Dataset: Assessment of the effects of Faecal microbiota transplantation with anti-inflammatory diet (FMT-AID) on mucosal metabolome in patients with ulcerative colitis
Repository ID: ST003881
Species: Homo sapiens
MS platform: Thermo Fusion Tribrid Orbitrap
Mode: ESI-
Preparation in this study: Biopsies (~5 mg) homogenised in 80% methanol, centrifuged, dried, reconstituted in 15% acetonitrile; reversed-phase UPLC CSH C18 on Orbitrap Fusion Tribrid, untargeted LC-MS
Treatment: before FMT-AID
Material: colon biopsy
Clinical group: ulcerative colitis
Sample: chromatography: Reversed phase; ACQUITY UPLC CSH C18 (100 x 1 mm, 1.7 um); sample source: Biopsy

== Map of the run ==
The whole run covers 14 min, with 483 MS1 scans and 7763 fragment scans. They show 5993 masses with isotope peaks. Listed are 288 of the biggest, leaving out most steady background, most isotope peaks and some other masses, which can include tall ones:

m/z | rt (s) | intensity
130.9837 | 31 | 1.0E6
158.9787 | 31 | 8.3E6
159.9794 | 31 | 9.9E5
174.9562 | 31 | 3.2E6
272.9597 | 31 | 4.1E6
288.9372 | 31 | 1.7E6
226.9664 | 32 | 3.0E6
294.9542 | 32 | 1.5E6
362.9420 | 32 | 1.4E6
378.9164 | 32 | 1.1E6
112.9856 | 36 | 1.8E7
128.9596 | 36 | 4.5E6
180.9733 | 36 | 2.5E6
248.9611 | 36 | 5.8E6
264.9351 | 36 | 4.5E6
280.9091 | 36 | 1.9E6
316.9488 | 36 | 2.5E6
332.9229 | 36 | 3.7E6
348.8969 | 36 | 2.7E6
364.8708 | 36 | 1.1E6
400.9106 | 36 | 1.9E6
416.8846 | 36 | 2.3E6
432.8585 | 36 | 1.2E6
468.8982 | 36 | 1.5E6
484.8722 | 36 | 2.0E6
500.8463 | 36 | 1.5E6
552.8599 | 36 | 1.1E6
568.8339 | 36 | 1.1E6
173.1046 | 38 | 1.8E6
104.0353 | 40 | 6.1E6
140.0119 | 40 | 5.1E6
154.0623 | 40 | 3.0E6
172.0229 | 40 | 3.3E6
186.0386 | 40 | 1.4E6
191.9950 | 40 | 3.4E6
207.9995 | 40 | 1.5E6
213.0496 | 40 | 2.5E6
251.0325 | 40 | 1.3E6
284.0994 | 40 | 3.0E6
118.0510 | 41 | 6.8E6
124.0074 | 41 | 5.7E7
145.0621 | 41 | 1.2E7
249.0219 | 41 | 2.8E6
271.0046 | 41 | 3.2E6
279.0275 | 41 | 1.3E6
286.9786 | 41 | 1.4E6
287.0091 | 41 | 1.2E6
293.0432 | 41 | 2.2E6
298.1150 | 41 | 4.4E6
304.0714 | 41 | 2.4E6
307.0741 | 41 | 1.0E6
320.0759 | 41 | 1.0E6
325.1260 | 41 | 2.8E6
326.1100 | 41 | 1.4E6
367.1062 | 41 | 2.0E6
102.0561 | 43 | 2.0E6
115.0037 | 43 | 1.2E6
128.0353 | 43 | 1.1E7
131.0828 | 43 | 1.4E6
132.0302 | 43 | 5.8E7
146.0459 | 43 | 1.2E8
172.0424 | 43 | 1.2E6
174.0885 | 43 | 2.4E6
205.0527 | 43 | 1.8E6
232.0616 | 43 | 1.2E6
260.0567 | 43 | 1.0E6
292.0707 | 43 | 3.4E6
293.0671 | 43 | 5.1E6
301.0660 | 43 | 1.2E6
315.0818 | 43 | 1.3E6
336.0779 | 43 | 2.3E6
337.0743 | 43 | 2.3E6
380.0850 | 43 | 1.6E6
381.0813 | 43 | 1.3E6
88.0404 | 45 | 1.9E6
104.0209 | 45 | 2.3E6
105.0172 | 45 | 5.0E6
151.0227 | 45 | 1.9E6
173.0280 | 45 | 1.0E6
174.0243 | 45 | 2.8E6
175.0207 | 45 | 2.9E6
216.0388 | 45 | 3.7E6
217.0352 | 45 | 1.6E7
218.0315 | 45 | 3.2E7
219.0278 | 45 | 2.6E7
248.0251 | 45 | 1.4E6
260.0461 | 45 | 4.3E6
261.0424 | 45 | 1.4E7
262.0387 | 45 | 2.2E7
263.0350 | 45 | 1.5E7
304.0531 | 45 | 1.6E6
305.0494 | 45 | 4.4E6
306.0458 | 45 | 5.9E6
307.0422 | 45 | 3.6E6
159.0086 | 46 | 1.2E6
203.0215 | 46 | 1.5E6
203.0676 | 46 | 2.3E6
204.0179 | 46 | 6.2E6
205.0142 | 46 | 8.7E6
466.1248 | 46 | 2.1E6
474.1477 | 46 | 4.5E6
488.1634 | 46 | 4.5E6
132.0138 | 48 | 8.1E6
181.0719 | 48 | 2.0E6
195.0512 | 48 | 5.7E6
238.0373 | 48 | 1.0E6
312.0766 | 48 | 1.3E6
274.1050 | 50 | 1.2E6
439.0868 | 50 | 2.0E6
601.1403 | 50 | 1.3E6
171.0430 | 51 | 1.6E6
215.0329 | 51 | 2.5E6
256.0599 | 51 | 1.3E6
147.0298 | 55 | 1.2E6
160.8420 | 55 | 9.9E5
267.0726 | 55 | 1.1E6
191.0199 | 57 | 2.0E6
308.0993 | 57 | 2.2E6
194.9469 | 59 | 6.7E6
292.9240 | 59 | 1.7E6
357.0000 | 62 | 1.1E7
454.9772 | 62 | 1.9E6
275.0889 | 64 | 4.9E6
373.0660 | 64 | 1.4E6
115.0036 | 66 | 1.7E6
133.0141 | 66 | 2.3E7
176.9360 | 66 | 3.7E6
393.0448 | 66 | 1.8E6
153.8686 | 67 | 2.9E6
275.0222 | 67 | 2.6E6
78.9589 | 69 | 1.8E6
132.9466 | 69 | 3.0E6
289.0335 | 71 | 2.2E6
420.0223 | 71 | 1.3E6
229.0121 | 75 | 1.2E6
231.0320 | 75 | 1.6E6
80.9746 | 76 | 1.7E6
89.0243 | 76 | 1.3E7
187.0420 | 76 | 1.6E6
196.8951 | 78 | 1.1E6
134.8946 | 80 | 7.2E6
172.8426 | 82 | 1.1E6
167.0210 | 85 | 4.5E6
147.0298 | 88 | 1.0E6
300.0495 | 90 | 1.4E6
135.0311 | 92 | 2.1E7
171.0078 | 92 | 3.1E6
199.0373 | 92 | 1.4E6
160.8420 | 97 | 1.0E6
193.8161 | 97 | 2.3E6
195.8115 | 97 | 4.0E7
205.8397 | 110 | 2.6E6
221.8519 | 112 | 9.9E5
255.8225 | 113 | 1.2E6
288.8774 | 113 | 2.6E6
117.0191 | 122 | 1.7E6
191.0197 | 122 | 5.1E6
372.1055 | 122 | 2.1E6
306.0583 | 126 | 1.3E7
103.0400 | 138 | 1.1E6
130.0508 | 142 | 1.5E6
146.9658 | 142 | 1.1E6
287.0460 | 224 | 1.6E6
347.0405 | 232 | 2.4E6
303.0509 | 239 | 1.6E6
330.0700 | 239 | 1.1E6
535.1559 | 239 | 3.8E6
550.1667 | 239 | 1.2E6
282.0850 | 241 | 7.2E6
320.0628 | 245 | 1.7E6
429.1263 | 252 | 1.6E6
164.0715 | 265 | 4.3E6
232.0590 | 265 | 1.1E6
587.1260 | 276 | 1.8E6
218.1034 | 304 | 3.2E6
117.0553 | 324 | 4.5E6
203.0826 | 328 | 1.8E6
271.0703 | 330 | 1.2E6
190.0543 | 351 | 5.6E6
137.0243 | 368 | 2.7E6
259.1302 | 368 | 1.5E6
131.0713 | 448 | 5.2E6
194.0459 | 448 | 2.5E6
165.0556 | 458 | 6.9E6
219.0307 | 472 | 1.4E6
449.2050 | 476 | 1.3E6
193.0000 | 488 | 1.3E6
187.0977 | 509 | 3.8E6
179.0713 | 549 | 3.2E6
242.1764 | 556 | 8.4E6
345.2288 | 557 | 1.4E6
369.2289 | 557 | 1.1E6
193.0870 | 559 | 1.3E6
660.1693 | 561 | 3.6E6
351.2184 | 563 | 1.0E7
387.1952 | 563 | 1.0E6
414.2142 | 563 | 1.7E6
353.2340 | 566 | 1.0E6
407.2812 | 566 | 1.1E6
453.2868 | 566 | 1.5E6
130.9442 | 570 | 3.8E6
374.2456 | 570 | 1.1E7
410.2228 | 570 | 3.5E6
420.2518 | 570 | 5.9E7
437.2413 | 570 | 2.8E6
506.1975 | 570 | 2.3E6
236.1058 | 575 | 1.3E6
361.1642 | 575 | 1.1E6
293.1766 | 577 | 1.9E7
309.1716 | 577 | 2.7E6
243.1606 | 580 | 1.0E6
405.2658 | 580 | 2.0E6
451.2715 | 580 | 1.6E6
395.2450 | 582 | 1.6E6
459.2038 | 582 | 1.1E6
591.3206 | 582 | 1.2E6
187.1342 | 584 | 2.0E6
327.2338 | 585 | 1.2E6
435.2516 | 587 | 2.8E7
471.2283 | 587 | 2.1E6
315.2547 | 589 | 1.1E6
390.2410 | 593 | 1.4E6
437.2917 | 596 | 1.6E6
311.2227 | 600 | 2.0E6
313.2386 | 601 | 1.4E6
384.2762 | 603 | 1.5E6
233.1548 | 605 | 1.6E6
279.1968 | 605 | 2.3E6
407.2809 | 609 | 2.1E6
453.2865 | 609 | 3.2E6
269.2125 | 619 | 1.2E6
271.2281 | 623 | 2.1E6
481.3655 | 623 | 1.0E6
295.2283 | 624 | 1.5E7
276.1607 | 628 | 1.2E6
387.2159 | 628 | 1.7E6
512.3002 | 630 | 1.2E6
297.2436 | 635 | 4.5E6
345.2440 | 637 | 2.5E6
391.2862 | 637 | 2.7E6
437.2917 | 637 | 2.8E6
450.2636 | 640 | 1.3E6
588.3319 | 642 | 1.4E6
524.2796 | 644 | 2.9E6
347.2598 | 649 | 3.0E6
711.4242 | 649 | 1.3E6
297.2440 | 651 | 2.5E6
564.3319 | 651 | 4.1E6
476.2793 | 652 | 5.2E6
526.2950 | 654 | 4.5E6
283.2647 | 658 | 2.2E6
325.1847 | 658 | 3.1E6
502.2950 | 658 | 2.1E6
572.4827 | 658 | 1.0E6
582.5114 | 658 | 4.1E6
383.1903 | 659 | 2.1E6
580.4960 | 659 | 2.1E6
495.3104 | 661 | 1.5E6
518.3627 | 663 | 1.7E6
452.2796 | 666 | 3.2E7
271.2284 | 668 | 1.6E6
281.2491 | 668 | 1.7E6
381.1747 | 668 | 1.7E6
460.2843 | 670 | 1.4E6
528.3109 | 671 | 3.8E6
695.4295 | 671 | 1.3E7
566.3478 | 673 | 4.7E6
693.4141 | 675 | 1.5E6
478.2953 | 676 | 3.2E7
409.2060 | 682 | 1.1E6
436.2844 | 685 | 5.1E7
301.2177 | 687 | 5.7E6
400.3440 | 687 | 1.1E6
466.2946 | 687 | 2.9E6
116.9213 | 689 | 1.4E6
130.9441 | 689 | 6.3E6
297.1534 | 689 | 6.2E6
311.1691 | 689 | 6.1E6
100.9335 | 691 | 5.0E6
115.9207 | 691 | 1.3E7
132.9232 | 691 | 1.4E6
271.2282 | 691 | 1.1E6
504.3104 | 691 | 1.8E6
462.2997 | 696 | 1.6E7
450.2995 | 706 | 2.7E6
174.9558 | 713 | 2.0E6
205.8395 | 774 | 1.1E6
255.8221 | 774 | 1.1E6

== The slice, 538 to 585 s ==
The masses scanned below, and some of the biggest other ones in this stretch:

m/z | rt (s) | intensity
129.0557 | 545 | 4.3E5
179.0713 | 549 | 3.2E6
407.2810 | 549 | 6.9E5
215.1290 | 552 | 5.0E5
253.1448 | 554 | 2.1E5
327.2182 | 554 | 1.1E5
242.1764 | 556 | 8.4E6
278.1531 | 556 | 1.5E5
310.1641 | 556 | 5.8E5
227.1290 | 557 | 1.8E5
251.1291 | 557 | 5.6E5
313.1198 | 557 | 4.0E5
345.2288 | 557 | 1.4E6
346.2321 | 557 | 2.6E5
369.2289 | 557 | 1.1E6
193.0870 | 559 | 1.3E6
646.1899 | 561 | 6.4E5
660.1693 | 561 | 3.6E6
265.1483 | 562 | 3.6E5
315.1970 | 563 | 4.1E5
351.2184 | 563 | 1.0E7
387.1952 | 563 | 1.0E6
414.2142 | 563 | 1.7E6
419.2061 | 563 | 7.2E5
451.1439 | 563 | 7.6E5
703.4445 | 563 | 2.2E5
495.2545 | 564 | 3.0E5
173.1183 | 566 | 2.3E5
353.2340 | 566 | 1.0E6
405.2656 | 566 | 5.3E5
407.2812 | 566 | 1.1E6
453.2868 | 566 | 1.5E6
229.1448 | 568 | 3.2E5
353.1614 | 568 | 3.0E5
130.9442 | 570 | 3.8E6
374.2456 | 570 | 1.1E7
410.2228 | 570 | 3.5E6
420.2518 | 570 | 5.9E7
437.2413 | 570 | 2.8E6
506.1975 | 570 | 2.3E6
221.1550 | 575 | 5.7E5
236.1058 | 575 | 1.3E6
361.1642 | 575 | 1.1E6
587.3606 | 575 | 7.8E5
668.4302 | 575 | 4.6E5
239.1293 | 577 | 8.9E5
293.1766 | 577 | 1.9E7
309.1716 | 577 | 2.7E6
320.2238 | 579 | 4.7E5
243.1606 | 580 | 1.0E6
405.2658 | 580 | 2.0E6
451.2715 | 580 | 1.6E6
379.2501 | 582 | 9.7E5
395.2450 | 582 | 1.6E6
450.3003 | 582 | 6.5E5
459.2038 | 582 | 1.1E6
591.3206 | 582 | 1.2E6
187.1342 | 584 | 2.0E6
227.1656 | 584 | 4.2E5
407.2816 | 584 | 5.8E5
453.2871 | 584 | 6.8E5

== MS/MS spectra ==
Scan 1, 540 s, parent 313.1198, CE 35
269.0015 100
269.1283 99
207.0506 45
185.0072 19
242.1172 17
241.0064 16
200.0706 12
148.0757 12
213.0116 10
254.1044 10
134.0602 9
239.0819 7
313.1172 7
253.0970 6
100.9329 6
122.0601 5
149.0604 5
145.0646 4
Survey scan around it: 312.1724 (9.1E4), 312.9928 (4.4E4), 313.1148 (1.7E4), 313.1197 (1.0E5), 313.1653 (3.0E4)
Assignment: C17H17N2O4-; most likely C17H18N2O4 as [M-H]-. No structure assigned. The spectrum may be mixed.

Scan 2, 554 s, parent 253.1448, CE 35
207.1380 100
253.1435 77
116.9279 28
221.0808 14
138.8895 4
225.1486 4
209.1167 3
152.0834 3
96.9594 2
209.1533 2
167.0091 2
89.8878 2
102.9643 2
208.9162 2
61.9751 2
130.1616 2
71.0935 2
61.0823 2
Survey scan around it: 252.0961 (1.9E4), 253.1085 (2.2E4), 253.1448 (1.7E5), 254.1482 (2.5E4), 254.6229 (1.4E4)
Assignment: Ion formula C14H21O4-; adduct and structure open.

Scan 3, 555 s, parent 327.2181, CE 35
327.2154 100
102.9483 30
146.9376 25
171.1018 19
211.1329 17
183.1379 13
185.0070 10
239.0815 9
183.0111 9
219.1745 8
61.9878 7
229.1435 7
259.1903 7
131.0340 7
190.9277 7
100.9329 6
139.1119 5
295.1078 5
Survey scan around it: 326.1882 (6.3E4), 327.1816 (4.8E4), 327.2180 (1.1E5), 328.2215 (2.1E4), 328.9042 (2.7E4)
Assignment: Tentative composition C18H31O5-. The spectrum may be mixed.

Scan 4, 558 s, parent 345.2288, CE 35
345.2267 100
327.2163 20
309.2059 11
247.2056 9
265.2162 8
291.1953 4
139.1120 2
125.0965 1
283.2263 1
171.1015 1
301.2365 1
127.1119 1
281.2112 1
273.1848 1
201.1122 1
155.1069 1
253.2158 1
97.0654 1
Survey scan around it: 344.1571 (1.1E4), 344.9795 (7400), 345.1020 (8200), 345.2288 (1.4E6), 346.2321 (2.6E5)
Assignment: C18H33O6-; most likely C18H34O6 as [M-H]-. No structure assigned. Class: Fatty Acyls.

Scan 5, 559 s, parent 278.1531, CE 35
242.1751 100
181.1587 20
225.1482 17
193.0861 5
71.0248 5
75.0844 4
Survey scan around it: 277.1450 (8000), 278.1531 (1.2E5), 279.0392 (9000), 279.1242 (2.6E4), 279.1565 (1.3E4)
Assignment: C13H25ClNO3-; most likely C13H25NO3 as [M+Cl]-. No structure assigned. This ion alone may not settle the call.

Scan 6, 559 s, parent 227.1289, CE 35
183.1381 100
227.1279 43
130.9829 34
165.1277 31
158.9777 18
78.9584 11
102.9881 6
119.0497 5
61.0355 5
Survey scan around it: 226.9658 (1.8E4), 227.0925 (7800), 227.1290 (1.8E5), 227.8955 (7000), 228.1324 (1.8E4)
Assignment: Lipid FA 12:2;O2 (C12H20O4, [M-H]-), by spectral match. The places of the oxygens and of any double bond are not determined.

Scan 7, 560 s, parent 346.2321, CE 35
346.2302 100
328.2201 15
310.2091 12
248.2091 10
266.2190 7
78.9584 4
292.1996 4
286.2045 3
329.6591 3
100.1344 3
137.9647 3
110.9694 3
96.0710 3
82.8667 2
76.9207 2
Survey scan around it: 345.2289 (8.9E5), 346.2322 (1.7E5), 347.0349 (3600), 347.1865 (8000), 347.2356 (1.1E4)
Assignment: Ion formula C18H33O6-; adduct and structure open. The selected precursor is its M+1 isotope peak.

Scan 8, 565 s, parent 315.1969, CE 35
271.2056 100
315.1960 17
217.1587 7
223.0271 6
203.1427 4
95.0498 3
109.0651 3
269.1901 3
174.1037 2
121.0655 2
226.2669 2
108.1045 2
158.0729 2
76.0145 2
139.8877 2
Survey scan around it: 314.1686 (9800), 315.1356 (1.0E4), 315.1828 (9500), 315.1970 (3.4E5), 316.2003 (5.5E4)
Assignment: Ion formula C20H27O3-; adduct and structure open. Class: Fatty Acyls.

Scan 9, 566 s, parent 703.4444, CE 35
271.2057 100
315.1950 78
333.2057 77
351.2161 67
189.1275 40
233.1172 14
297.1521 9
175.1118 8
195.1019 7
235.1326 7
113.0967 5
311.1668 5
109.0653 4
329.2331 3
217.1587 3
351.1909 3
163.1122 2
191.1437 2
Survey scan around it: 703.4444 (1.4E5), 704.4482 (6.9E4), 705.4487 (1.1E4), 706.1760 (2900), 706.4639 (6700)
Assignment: Ion formula C40H63O10-; adduct and structure open.

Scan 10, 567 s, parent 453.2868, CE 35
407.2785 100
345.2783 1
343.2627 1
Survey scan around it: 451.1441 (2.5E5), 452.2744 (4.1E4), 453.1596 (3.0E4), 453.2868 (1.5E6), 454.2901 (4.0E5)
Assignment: Ion formula C25H41O7-; adduct and structure open.

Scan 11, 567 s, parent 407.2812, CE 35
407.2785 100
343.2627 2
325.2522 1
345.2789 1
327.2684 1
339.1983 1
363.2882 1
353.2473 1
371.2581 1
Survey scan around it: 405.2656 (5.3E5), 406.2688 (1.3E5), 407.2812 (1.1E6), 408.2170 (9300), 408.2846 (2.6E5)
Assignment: Level 3: C24H40O5 | [M-H]- | cholic acid or isomer | CC(CCC(=O)O)C1CCC2C3C(O)CC4CC(O)CCC4(C)C3CC(O)C12C

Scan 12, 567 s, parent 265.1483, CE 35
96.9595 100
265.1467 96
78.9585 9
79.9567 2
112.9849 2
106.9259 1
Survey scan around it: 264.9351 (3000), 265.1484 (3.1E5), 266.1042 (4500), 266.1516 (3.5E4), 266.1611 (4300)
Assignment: Dodecyl sulfate, CCCCCCCCCCCCOS(=O)(=O)O or a close isomer (C12H26O4S, [M-H]-). Class: Organic sulfuric acids and derivatives.

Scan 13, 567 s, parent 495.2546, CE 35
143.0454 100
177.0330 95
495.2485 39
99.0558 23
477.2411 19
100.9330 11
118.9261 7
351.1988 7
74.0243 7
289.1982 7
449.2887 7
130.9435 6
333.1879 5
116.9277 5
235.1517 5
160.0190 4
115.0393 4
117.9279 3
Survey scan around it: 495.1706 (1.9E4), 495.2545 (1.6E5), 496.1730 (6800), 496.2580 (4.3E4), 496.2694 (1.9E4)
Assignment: [M-H]-, C25H40N2O6S, CCCCCC=CCC=CC=CC=CC(SCC(N)C(O)=NCC(=O)O)C(O)CCCC(=O)O, LTD4 [level 2] Chain, branch and double-bond positions are not determined.

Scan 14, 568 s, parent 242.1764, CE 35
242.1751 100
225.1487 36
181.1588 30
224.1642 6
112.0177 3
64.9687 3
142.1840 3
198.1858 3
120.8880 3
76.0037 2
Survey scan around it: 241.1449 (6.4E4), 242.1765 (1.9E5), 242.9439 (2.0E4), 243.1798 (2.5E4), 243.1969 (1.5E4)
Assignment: Appears at about the same time as scan 5, and together they fit one molecule, C13H25NO3, as [M+Cl]- there and [M-H]- here. So this ion is probably C13H24NO3-.
Possible structures for C13H25NO3 [M-H]- (probability): 13-amino-13-oxotridecanoic acid, NC(=O)CCCCCCCCCCCC(=O)O (in silico): 17% | something else: 83%

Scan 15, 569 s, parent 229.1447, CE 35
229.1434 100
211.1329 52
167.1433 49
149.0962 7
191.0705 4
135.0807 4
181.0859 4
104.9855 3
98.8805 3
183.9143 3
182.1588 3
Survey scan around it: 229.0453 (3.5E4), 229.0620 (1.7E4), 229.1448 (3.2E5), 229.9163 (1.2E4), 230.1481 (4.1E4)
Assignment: Ion formula C12H21O4-; adduct and structure open.

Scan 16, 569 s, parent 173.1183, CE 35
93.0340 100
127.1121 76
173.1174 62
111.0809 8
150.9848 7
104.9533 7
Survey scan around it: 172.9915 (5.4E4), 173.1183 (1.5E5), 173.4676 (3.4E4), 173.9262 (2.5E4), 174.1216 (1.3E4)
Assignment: Ion formula C9H17O3-; adduct and structure open.

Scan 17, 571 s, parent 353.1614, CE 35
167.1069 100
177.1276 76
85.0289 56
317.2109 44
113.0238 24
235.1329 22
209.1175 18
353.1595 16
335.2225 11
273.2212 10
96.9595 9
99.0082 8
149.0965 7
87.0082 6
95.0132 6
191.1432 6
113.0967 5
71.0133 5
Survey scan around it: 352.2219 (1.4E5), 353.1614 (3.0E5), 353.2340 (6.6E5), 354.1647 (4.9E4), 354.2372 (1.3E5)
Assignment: [M-H]- of C18H26O7; a weak lead is Propofol .beta.-Glucuronide, CC(C)c1cccc(C(C)C)c1OC1OC(C(=O)O)C(O)C(O)C1O or something close to it. The spectrum may be mixed.
Possible structures for C18H26O7 [M-H]- (probability): Propofol .beta.-Glucuronide, CC(C)c1cccc(C(C)C)c1OC1OC(C(=O)O)C(O)C(O)C1O: 39% | something else: 61%

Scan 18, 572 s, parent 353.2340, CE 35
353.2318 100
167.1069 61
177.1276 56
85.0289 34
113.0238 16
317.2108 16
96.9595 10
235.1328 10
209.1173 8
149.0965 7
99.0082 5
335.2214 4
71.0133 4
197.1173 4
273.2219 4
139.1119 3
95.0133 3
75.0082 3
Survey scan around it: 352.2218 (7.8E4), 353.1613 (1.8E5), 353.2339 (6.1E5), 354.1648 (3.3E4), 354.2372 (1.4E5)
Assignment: C20H33O5-; most likely C20H34O5 as [M-H]-. No structure assigned.

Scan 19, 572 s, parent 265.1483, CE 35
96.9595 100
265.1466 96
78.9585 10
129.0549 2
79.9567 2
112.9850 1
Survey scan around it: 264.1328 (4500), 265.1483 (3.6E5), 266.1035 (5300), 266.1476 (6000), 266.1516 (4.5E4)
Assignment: Dodecyl sulfate, CCCCCCCCCCCCOS(=O)(=O)O or a close isomer (C12H26O4S, [M-H]-).

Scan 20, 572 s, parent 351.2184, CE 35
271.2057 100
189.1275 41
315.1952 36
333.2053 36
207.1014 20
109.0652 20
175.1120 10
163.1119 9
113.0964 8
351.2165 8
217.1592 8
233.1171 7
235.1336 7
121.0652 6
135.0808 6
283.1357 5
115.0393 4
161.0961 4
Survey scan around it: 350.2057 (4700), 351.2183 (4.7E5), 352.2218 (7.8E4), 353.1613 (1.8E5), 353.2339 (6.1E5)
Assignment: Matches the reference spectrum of Prostaglandin E2. Formula C20H32O5, ion [M-H]-, structure CCCCCC(O)C=CC1C(O)CC(=O)C1CC=CCCCC(=O)O. Alternative with the same formula: prostaglandin h2 (CCCCCC(O)C=CC1C2CC(OO2)C1CC=CCCCC(=O)O).

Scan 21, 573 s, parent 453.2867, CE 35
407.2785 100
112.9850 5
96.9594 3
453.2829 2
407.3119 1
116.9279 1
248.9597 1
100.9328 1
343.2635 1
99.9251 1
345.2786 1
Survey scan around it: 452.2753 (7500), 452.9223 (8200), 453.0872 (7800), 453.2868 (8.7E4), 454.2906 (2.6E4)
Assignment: Appears at about the same time as scan 11, and together they fit one molecule, C24H40O5, as [M-H]- there and [M+HCOO]- here. That would make the ion C25H41O7-.

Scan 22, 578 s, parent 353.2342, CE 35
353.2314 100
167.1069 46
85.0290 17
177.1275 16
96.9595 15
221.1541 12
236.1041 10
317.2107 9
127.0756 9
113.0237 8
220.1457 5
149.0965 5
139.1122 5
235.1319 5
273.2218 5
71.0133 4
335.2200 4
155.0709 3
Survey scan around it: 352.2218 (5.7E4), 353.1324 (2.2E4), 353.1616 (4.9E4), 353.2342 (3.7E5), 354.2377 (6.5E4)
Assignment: C20H33O5-; most likely C20H34O5 as [M-H]-. No structure assigned.

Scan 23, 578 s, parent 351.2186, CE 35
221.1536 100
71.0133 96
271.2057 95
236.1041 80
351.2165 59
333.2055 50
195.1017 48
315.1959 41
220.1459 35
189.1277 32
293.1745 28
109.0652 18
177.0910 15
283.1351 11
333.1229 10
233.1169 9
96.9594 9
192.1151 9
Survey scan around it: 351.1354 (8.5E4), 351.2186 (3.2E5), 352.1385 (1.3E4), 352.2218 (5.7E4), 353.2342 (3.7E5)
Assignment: [M-H]- of C20H32O5; a weak lead is Prostaglandin E2, CCCCCC(O)C=CC1C(O)CC(=O)C1CC=CCCCC(=O)O or something close to it.
Possible structures for C20H32O5 [M-H]- (probability): Prostaglandin E2, CCCCCC(O)C=CC1C(O)CC(=O)C1CC=CCCCC(=O)O: 28% | CCCCCC(O)C=CC1C(O)CC2OC(=CCCC(=O)O)CCC21: 8% | CCCCCC(O)C=CC1C2=CC(CCCCC(=O)O)OC2CC1O: 8% | something else: 56%

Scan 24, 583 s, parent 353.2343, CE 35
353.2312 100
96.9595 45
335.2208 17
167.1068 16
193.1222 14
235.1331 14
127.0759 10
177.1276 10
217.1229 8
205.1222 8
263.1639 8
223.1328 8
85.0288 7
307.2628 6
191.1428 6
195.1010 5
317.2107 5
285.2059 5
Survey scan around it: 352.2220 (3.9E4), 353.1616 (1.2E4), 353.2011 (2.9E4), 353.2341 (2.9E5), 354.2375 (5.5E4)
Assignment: C20H33O5-; most likely C20H34O5 as [M-H]-. No structure assigned.

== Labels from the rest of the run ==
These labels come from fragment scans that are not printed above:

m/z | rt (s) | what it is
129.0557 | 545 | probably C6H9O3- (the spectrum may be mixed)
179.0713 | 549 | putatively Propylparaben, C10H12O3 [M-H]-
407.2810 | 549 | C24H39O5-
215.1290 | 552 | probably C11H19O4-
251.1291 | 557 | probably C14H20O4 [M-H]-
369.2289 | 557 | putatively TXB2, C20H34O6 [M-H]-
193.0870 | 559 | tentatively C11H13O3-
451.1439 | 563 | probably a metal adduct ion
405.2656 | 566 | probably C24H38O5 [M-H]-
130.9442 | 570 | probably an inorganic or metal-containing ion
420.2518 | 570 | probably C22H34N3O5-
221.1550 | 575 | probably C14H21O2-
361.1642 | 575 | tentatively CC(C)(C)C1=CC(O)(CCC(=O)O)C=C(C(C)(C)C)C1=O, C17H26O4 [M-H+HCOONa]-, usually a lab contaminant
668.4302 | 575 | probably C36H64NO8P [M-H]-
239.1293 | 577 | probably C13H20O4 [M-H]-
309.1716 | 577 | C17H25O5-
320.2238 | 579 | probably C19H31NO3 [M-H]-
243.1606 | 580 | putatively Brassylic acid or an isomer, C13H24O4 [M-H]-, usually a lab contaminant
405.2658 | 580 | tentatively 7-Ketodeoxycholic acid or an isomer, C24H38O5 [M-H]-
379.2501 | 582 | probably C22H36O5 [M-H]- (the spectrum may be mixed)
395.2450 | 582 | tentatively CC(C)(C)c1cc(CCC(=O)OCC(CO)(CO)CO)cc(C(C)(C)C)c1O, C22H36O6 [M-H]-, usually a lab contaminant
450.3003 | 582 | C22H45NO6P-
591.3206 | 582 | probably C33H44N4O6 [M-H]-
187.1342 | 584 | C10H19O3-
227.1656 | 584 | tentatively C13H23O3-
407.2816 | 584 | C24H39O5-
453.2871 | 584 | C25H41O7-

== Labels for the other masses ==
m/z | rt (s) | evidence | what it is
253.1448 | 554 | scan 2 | C14H21O4-
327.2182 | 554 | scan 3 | tentatively C18H31O5- (the spectrum may be mixed)
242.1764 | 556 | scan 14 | probably C13H25NO3 [M-H]-
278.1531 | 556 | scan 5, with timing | probably [M+Cl]- of the molecule that gives 242.1764 (C13H25NO3)
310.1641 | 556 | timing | probably [M-H+HCOONa]- of the molecule that gives 242.1764 (C13H25NO3)
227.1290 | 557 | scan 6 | putatively FA 12:2;O2, C12H20O4 [M-H]-
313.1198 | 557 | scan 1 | probably C17H18N2O4 [M-H]- (the spectrum may be mixed)
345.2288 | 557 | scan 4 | probably C18H34O6 [M-H]-
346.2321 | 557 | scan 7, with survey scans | probably an isotope peak of 345.2288
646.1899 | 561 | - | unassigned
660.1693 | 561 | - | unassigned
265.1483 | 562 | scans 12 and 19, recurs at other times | Dodecyl sulfate or an isomer, C12H26O4S [M-H]-, usually a lab contaminant (perhaps background, or a peak's tail)
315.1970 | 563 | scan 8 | C20H27O3-
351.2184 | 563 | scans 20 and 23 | putatively Prostaglandin E2 or an isomer, C20H32O5 [M-H]-
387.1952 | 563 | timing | probably [M+Cl]- of the molecule that gives 351.2184 (putatively Prostaglandin E2 or an isomer)
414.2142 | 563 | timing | probably [M+NO3]- of the molecule that gives 351.2184 (putatively Prostaglandin E2 or an isomer)
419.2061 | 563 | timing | probably [M-H+HCOONa]- of the molecule that gives 351.2184 (putatively Prostaglandin E2 or an isomer)
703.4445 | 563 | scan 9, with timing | probably [2M-H]- of the molecule that gives 351.2184 (putatively Prostaglandin E2 or an isomer)
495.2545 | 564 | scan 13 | putatively LTD4 or an isomer, C25H40N2O6S [M-H]-
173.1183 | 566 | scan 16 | C9H17O3-
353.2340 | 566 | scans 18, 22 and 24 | probably C20H34O5 [M-H]-
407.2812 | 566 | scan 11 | tentatively cholic acid or an isomer, C24H40O5 [M-H]-
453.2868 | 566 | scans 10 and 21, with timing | probably [M+HCOO]- of the molecule that gives 407.2812 (tentatively cholic acid or an isomer)
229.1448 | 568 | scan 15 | C12H21O4-
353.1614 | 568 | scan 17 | tentatively Propofol .beta.-Glucuronide or an isomer, C18H26O7 [M-H]- (the spectrum may be mixed)
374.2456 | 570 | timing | probably [M-H]- of the molecule that gives 420.2518 (C21H33N3O3)
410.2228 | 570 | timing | probably [M+Cl]- of the molecule that gives 420.2518 (C21H33N3O3)
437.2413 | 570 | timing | probably [M+NO3]- of the molecule that gives 420.2518 (C21H33N3O3)
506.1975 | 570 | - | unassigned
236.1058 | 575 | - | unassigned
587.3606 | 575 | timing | probably [2M-H]- of the molecule that gives 361.1642 (tentatively CC(C)(C)C1=CC(O)(CCC(=O)O)C=C(C(C)(C)C)C1=O), usually a lab contaminant
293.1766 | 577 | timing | probably [M-H]- of the molecule that gives 361.1642 (tentatively CC(C)(C)C1=CC(O)(CCC(=O)O)C=C(C(C)(C)C)C1=O), usually a lab contaminant
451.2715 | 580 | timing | probably [M+HCOO]- of the molecule that gives 405.2658 (tentatively 7-Ketodeoxycholic acid or an isomer)
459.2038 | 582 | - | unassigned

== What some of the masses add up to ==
- At 556 s, 3 masses probably come from one molecule, C13H25NO3: 242.1764 [M-H]-, 278.1531 [M+Cl]- and 310.1641 [M-H+HCOONa]-.
- At 563 s, 5 masses probably come from one molecule, putatively Prostaglandin E2 or an isomer (C20H32O5): 351.2184 [M-H]-, 387.1952 [M+Cl]-, 414.2142 [M+NO3]-, 419.2061 [M-H+HCOONa]- and 703.4445 [2M-H]-.
- At 566 s, 2 masses probably come from one molecule, tentatively cholic acid or an isomer (C24H40O5): 407.2812 [M-H]- and 453.2868 [M+HCOO]-.
- At 570 s, 4 masses probably come from one molecule, C21H33N3O3: 420.2518 [M+HCOO]-, 374.2456 [M-H]-, 410.2228 [M+Cl]- and 437.2413 [M+NO3]-.
- At 575 s, 3 masses probably come from one molecule, tentatively CC(C)(C)C1=CC(O)(CCC(=O)O)C=C(C(C)(C)C)C1=O (C17H26O4), usually a lab contaminant: 361.1642 [M-H+HCOONa]-, 293.1766 [M-H]- and 587.3606 [2M-H]-.
- At 580 s, 2 masses probably come from one molecule, tentatively 7-Ketodeoxycholic acid or an isomer (C24H38O5): 405.2658 [M-H]- and 451.2715 [M+HCOO]-.